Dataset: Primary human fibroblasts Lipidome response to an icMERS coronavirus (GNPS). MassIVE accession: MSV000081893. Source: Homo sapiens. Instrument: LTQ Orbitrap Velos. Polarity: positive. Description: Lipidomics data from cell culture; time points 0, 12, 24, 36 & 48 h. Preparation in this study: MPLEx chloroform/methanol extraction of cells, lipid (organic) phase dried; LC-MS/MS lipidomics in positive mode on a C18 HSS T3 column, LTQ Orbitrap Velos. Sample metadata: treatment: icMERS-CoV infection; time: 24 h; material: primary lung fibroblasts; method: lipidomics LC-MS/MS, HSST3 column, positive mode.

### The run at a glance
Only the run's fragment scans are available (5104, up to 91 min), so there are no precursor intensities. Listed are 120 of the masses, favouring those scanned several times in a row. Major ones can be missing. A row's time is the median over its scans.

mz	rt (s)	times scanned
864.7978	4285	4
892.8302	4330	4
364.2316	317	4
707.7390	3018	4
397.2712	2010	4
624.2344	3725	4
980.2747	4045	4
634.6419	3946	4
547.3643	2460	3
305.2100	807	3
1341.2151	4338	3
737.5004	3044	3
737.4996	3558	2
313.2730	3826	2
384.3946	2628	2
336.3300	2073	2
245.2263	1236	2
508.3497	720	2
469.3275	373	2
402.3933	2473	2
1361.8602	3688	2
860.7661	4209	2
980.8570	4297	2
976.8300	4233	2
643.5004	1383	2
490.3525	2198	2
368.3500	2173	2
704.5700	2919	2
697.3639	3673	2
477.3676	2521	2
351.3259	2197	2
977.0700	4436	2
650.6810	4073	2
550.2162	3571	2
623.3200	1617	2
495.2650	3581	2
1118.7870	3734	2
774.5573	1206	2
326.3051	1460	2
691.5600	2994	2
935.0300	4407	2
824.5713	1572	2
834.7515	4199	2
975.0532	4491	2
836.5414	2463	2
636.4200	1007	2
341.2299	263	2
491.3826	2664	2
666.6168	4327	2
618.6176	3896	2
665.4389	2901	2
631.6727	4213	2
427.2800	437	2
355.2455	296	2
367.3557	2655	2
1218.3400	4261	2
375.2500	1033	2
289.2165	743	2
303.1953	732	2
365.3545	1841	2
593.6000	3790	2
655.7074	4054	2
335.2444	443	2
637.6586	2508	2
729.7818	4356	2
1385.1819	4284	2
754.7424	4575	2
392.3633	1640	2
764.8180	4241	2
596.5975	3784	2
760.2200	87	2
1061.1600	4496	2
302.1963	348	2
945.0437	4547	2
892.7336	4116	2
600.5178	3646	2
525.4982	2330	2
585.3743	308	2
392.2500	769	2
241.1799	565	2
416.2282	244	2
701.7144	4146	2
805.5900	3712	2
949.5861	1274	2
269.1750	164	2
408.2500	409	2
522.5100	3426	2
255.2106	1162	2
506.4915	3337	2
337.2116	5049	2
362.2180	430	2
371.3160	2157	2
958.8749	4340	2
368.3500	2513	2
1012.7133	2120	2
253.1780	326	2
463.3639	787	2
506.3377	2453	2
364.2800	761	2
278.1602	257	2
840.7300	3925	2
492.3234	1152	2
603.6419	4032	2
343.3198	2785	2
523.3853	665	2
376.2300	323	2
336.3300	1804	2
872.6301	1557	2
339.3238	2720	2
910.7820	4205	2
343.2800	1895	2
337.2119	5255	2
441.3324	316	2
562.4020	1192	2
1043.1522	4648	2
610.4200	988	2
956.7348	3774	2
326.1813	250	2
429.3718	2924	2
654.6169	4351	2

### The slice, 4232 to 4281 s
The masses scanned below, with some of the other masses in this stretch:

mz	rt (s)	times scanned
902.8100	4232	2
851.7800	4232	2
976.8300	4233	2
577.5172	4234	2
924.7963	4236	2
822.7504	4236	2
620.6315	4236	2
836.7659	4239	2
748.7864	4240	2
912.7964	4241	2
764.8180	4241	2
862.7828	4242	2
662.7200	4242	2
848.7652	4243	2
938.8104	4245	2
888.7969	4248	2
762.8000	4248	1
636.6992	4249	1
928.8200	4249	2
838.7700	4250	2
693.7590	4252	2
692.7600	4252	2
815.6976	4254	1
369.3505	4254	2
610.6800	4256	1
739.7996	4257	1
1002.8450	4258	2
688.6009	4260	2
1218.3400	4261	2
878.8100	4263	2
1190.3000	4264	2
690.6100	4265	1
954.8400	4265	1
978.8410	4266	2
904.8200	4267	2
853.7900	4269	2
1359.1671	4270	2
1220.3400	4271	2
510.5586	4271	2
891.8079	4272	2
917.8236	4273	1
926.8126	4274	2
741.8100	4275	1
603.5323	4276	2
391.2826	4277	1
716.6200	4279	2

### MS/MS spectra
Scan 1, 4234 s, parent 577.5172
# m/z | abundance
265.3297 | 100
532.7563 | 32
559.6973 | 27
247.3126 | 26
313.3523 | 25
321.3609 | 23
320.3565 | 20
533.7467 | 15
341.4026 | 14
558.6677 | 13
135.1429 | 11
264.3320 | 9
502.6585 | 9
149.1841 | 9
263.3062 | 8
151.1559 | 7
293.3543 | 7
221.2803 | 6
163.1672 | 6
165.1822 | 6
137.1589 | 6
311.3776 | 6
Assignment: Ion formula C37H69O4+; adduct and structure open. A better scan would help confirm this.

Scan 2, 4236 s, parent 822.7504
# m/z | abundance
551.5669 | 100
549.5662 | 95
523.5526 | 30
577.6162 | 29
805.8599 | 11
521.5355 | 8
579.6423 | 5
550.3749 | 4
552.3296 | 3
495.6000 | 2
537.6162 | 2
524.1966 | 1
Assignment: Tentative composition C51H100NO6+. A better scan would help confirm this.

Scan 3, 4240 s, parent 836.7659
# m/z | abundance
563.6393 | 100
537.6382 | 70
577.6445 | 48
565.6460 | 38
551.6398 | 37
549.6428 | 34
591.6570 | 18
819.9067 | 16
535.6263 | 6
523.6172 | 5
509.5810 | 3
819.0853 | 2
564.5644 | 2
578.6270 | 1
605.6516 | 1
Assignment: Ion formula C52H102NO6+; adduct and structure open. A better scan would help confirm this.

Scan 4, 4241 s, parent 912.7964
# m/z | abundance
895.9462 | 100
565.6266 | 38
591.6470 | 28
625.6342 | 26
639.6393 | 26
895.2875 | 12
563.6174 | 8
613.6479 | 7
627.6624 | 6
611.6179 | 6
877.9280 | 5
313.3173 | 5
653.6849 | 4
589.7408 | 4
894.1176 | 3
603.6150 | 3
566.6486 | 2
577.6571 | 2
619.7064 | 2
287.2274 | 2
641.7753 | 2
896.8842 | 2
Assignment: Tentative composition C58H106NO6+.
Peak formulas, by exact mass: 565.6266: C39H81O+; 591.6470: C41H83O+; 639.6393: C45H83O+

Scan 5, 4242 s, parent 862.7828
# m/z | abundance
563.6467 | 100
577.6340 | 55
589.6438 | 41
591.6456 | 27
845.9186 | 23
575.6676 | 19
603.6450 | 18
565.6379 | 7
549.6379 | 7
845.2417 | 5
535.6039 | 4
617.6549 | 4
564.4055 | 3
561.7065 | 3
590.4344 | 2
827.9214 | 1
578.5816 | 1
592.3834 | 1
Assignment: Tentative composition C54H104NO6+.
Peak formulas, by exact mass: 563.6467: C40H83+; 591.6456: C41H83O+; 603.6450: C42H83O+

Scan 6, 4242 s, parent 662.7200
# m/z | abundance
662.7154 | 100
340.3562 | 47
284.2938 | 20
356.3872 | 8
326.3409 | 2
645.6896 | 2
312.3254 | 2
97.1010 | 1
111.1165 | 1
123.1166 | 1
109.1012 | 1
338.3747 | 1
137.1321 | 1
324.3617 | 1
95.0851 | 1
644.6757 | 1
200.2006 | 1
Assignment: Tentative composition C45H92NO+.
Possible structures for C45H91NO [M+H]+ (probability): 17% CCCCCCCCCCCCCCCCCCCCCCCNC(=O)CCCCCCCCCCCCCCCCCCCCC (in silico); 83% not listed
Peak formulas, by exact mass: 284.2938: C18H38NO+; 326.3409: C21H44NO+; 340.3562: C22H46NO+; 356.3872: C23H50NO+; 662.7154: C45H92NO+ (precursor)

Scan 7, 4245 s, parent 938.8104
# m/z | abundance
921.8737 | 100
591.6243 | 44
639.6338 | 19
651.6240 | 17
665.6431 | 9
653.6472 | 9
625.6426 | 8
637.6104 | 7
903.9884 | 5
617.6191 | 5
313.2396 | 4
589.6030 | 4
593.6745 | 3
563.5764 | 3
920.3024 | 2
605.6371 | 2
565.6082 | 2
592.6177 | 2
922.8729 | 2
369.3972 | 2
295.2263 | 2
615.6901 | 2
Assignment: Tentative composition C60H108NO6+. A better scan would help confirm this. Much of the strong signal is not assigned to this ion.

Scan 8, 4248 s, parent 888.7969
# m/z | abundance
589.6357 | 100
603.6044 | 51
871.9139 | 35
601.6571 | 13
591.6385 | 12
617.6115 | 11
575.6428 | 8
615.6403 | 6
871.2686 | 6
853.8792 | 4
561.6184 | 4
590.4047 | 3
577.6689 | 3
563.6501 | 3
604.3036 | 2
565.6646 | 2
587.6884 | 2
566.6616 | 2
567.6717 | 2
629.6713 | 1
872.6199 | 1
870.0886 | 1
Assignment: Tentative composition C56H106NO6+.

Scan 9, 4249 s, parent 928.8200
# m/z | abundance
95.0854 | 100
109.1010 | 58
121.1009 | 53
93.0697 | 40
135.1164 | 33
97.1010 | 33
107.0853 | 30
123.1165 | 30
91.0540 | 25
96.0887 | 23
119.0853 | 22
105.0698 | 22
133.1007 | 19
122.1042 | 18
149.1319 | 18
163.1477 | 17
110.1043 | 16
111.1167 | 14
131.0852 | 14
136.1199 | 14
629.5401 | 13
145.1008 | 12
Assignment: Small ions: 163.1477 C12H19+, 149.1319 C11H17+, 145.1008 C11H13+, 135.1164 C10H15+, 133.1007 C10H13+, 131.0852 C10H11+, 123.1165 C9H15+, 121.1009 C9H13+, 119.0853 C9H11+, 111.1167 C8H15+, 109.1010 C8H13+, 107.0853 C8H11+, 105.0698 C8H9+, 97.1010 C7H13+, 95.0854 C7H11+, 93.0697 C7H9+, 91.0540 C7H7+. Commonly read as 91.0540 (benzyl or tropylium), though other structures fit. Formula: undetermined. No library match.

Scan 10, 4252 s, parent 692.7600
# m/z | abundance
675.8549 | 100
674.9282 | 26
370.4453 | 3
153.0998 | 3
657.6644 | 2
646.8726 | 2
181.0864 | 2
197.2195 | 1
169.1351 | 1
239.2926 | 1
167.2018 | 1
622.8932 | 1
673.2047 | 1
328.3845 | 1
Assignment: Likely inorganic or metal-containing ion. A better scan would help confirm this.

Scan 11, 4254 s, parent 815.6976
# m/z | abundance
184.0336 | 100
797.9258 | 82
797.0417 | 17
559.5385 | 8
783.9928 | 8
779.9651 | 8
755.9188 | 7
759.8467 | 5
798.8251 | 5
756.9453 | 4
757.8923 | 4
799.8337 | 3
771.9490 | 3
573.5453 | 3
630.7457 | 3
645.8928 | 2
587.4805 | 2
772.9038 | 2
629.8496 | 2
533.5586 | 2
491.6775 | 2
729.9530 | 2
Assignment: Tentative composition C47H96N2O6P+. Much of the strong signal is not assigned to this ion.

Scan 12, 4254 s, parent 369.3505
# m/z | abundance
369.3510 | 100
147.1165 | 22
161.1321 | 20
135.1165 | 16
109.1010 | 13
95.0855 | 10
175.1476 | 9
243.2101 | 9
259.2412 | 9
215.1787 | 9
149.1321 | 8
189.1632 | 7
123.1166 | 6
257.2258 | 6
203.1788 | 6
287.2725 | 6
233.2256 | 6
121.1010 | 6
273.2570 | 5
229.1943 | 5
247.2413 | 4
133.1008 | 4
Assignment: Ion formula C27H45+; adduct and structure open. Class: Steroids and steroid derivatives.
Peak formulas, by exact mass: 95.0855: C7H11+; 109.1010: C8H13+; 121.1010: C9H13+; 123.1166: C9H15+; 133.1008: C10H13+; 135.1165: C10H15+; 147.1165: C11H15+; 149.1321: C11H17+; 161.1321: C12H17+; 175.1476: C13H19+; 189.1632: C14H21+; 203.1788: C15H23+; 215.1787: C16H23+; 229.1943: C17H25+; 233.2256: C17H29+; 243.2101: C18H27+; 247.2413: C18H31+; 257.2258: C19H29+; 259.2412: C19H31+; 273.2570: C20H33+; 287.2725: C21H35+; 369.3510: C27H45+ (precursor)

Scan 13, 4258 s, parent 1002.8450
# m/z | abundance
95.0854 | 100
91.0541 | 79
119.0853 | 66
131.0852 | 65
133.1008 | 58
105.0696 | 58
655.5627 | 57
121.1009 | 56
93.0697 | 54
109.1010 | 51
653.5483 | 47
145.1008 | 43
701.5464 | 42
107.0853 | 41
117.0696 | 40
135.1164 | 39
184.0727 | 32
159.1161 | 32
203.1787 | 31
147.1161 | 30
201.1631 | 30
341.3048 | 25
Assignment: triacylglycerol; TG 62:9; C65H108O6; [M+NH4]+. Only the total of carbons and double bonds is known.
Peak formulas, by exact mass: 91.0541: C7H7+; 93.0697: C7H9+; 95.0854: C7H11+; 105.0696: C8H9+; 107.0853: C8H11+; 109.1010: C8H13+; 117.0696: C9H9+; 119.0853: C9H11+; 121.1009: C9H13+; 131.0852: C10H11+; 133.1008: C10H13+; 135.1164: C10H15+; 145.1008: C11H13+; 147.1161: C11H15+; 159.1161: C12H15+; 201.1631: C15H21+; 203.1787: C15H23+; 341.3048: C21H41O3+; 653.5483: C43H73O4+; 655.5627: C43H75O4+; 701.5464: C47H73O4+

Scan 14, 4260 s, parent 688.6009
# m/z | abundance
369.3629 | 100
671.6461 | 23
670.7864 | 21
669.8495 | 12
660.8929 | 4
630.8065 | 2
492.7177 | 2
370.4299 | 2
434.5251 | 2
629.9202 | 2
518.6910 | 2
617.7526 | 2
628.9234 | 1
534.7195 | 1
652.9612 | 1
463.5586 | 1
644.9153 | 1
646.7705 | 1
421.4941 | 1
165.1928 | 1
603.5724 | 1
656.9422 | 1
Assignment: Tentative composition C47H78NO2+. A better scan would help confirm this.

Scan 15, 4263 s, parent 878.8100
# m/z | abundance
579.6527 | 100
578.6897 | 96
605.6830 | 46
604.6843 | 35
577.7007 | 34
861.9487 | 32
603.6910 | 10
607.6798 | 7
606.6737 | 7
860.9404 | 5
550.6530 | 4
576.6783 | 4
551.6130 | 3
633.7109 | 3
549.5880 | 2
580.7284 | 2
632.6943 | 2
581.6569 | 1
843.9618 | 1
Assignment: Ion formula C55H108NO6+; adduct and structure open. A better scan would help confirm this.

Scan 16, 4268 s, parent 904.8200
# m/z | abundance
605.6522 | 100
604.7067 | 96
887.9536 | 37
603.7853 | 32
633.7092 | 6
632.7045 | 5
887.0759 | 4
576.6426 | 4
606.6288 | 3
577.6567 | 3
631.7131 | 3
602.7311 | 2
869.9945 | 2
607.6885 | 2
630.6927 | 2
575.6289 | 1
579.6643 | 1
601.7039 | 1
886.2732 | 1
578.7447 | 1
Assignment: Tentative composition C57H108NO6+. The selected precursor is its M+2 isotope peak.

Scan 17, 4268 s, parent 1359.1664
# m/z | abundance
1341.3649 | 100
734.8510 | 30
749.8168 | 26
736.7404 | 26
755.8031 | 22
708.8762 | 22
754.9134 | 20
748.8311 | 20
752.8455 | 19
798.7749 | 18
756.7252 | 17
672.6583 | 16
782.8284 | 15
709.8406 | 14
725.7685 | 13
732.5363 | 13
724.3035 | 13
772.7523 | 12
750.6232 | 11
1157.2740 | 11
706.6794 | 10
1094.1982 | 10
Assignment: Tentative composition C94H152NO4+. This ion alone may not settle the call. Much of the strong signal is not assigned to this ion.

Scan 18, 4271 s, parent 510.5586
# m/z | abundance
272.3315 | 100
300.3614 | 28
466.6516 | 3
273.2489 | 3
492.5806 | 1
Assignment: Ion formula C34H72NO+; adduct and structure open. A better scan would help confirm this. Much of the strong signal is not assigned to this ion.

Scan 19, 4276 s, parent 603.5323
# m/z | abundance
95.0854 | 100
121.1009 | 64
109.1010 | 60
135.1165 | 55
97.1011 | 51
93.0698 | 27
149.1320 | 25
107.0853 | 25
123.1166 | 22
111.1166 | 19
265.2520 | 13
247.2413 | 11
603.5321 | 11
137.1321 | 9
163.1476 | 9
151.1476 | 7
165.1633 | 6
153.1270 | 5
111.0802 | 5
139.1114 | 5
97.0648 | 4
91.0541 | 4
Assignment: C39H71O4+; most likely C39H72O5 as [M+H-H2O]+. No structure assigned.
Peak formulas, by exact mass: 93.0698: C7H9+; 95.0854: C7H11+; 97.0648: C6H9O+; 97.1011: C7H13+; 107.0853: C8H11+; 109.1010: C8H13+; 111.0802: C7H11O+; 111.1166: C8H15+; 121.1009: C9H13+; 123.1166: C9H15+; 135.1165: C10H15+; 137.1321: C10H17+; 139.1114: C9H15O+; 149.1320: C11H17+; 151.1476: C11H19+; 153.1270: C10H17O+; 163.1476: C12H19+; 165.1633: C12H21+; 247.2413: C18H31+; 265.2520: C18H33O+; 603.5321: C39H71O4+ (precursor)

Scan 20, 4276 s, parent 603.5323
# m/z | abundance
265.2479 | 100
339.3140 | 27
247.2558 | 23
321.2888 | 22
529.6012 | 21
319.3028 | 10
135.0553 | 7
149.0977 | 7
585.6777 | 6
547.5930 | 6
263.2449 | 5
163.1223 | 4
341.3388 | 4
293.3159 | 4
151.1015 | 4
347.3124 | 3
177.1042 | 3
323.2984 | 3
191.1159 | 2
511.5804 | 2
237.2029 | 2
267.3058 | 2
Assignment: Ion formula C39H71O4+; adduct and structure open. A better scan would help confirm this.

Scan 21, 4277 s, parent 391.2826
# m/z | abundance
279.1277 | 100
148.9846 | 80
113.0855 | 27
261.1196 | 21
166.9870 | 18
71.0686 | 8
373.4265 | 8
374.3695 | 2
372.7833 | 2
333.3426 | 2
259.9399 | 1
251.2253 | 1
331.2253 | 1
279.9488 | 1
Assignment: Likely siloxane background ion. A better scan would help confirm this.

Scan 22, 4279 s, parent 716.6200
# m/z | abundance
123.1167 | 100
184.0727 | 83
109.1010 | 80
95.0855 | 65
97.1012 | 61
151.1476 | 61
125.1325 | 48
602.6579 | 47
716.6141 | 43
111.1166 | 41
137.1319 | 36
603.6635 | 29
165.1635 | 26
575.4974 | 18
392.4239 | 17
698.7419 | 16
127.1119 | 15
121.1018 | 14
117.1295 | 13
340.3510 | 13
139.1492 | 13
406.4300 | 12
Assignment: Small ions: 165.1635 C12H21+, 151.1476 C11H19+, 137.1319 C10H17+, 125.1325 C9H17+, 123.1167 C9H15+, 121.1018 C9H13+, 111.1166 C8H15+, 109.1010 C8H13+, 97.1012 C7H13+, 95.0855 C7H11+. Formula: undetermined. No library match.

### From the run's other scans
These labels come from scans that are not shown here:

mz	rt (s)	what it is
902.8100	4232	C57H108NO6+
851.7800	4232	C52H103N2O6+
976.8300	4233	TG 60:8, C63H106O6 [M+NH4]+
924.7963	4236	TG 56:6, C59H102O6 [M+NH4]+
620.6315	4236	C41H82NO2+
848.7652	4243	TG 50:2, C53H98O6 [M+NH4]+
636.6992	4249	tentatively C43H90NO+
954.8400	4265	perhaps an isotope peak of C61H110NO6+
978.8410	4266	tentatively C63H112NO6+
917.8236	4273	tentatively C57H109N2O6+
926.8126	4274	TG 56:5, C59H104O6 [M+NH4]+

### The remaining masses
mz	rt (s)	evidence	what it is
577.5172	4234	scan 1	probably C37H69O4+
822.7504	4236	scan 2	tentatively C51H100NO6+
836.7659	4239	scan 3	probably C52H102NO6+
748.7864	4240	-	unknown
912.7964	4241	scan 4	tentatively C58H106NO6+
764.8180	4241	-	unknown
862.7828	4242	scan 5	tentatively C54H104NO6+
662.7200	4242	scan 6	tentatively C45H92NO+
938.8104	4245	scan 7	tentatively C60H108NO6+ (the spectrum may be mixed)
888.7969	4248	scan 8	tentatively C56H106NO6+
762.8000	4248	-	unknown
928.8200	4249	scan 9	unknown
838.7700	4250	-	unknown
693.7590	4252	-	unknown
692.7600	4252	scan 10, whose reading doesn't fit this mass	unknown
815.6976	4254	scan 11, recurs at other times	tentatively C47H96N2O6P+ (the spectrum may be mixed) (perhaps background, or a peak's tail)
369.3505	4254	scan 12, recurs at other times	C27H45+ (perhaps background, or a peak's tail)
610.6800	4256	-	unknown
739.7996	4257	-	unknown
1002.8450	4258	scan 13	TG 62:9, C65H108O6 [M+NH4]+
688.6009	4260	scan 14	tentatively C47H78NO2+
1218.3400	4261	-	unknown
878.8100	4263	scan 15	probably C55H108NO6+
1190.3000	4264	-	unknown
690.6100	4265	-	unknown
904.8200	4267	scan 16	perhaps an isotope peak of C57H108NO6+
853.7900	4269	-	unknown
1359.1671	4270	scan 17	tentatively C94H152NO4+ (the spectrum may be mixed)
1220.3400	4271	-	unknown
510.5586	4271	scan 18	probably C34H72NO+ (the spectrum may be mixed)
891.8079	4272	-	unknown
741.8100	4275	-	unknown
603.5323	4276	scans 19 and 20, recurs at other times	probably C39H72O5 [M+H-H2O]+ (perhaps background, or a peak's tail)
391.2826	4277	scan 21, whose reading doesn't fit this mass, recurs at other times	unknown (perhaps background, or a peak's tail)
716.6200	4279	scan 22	unknown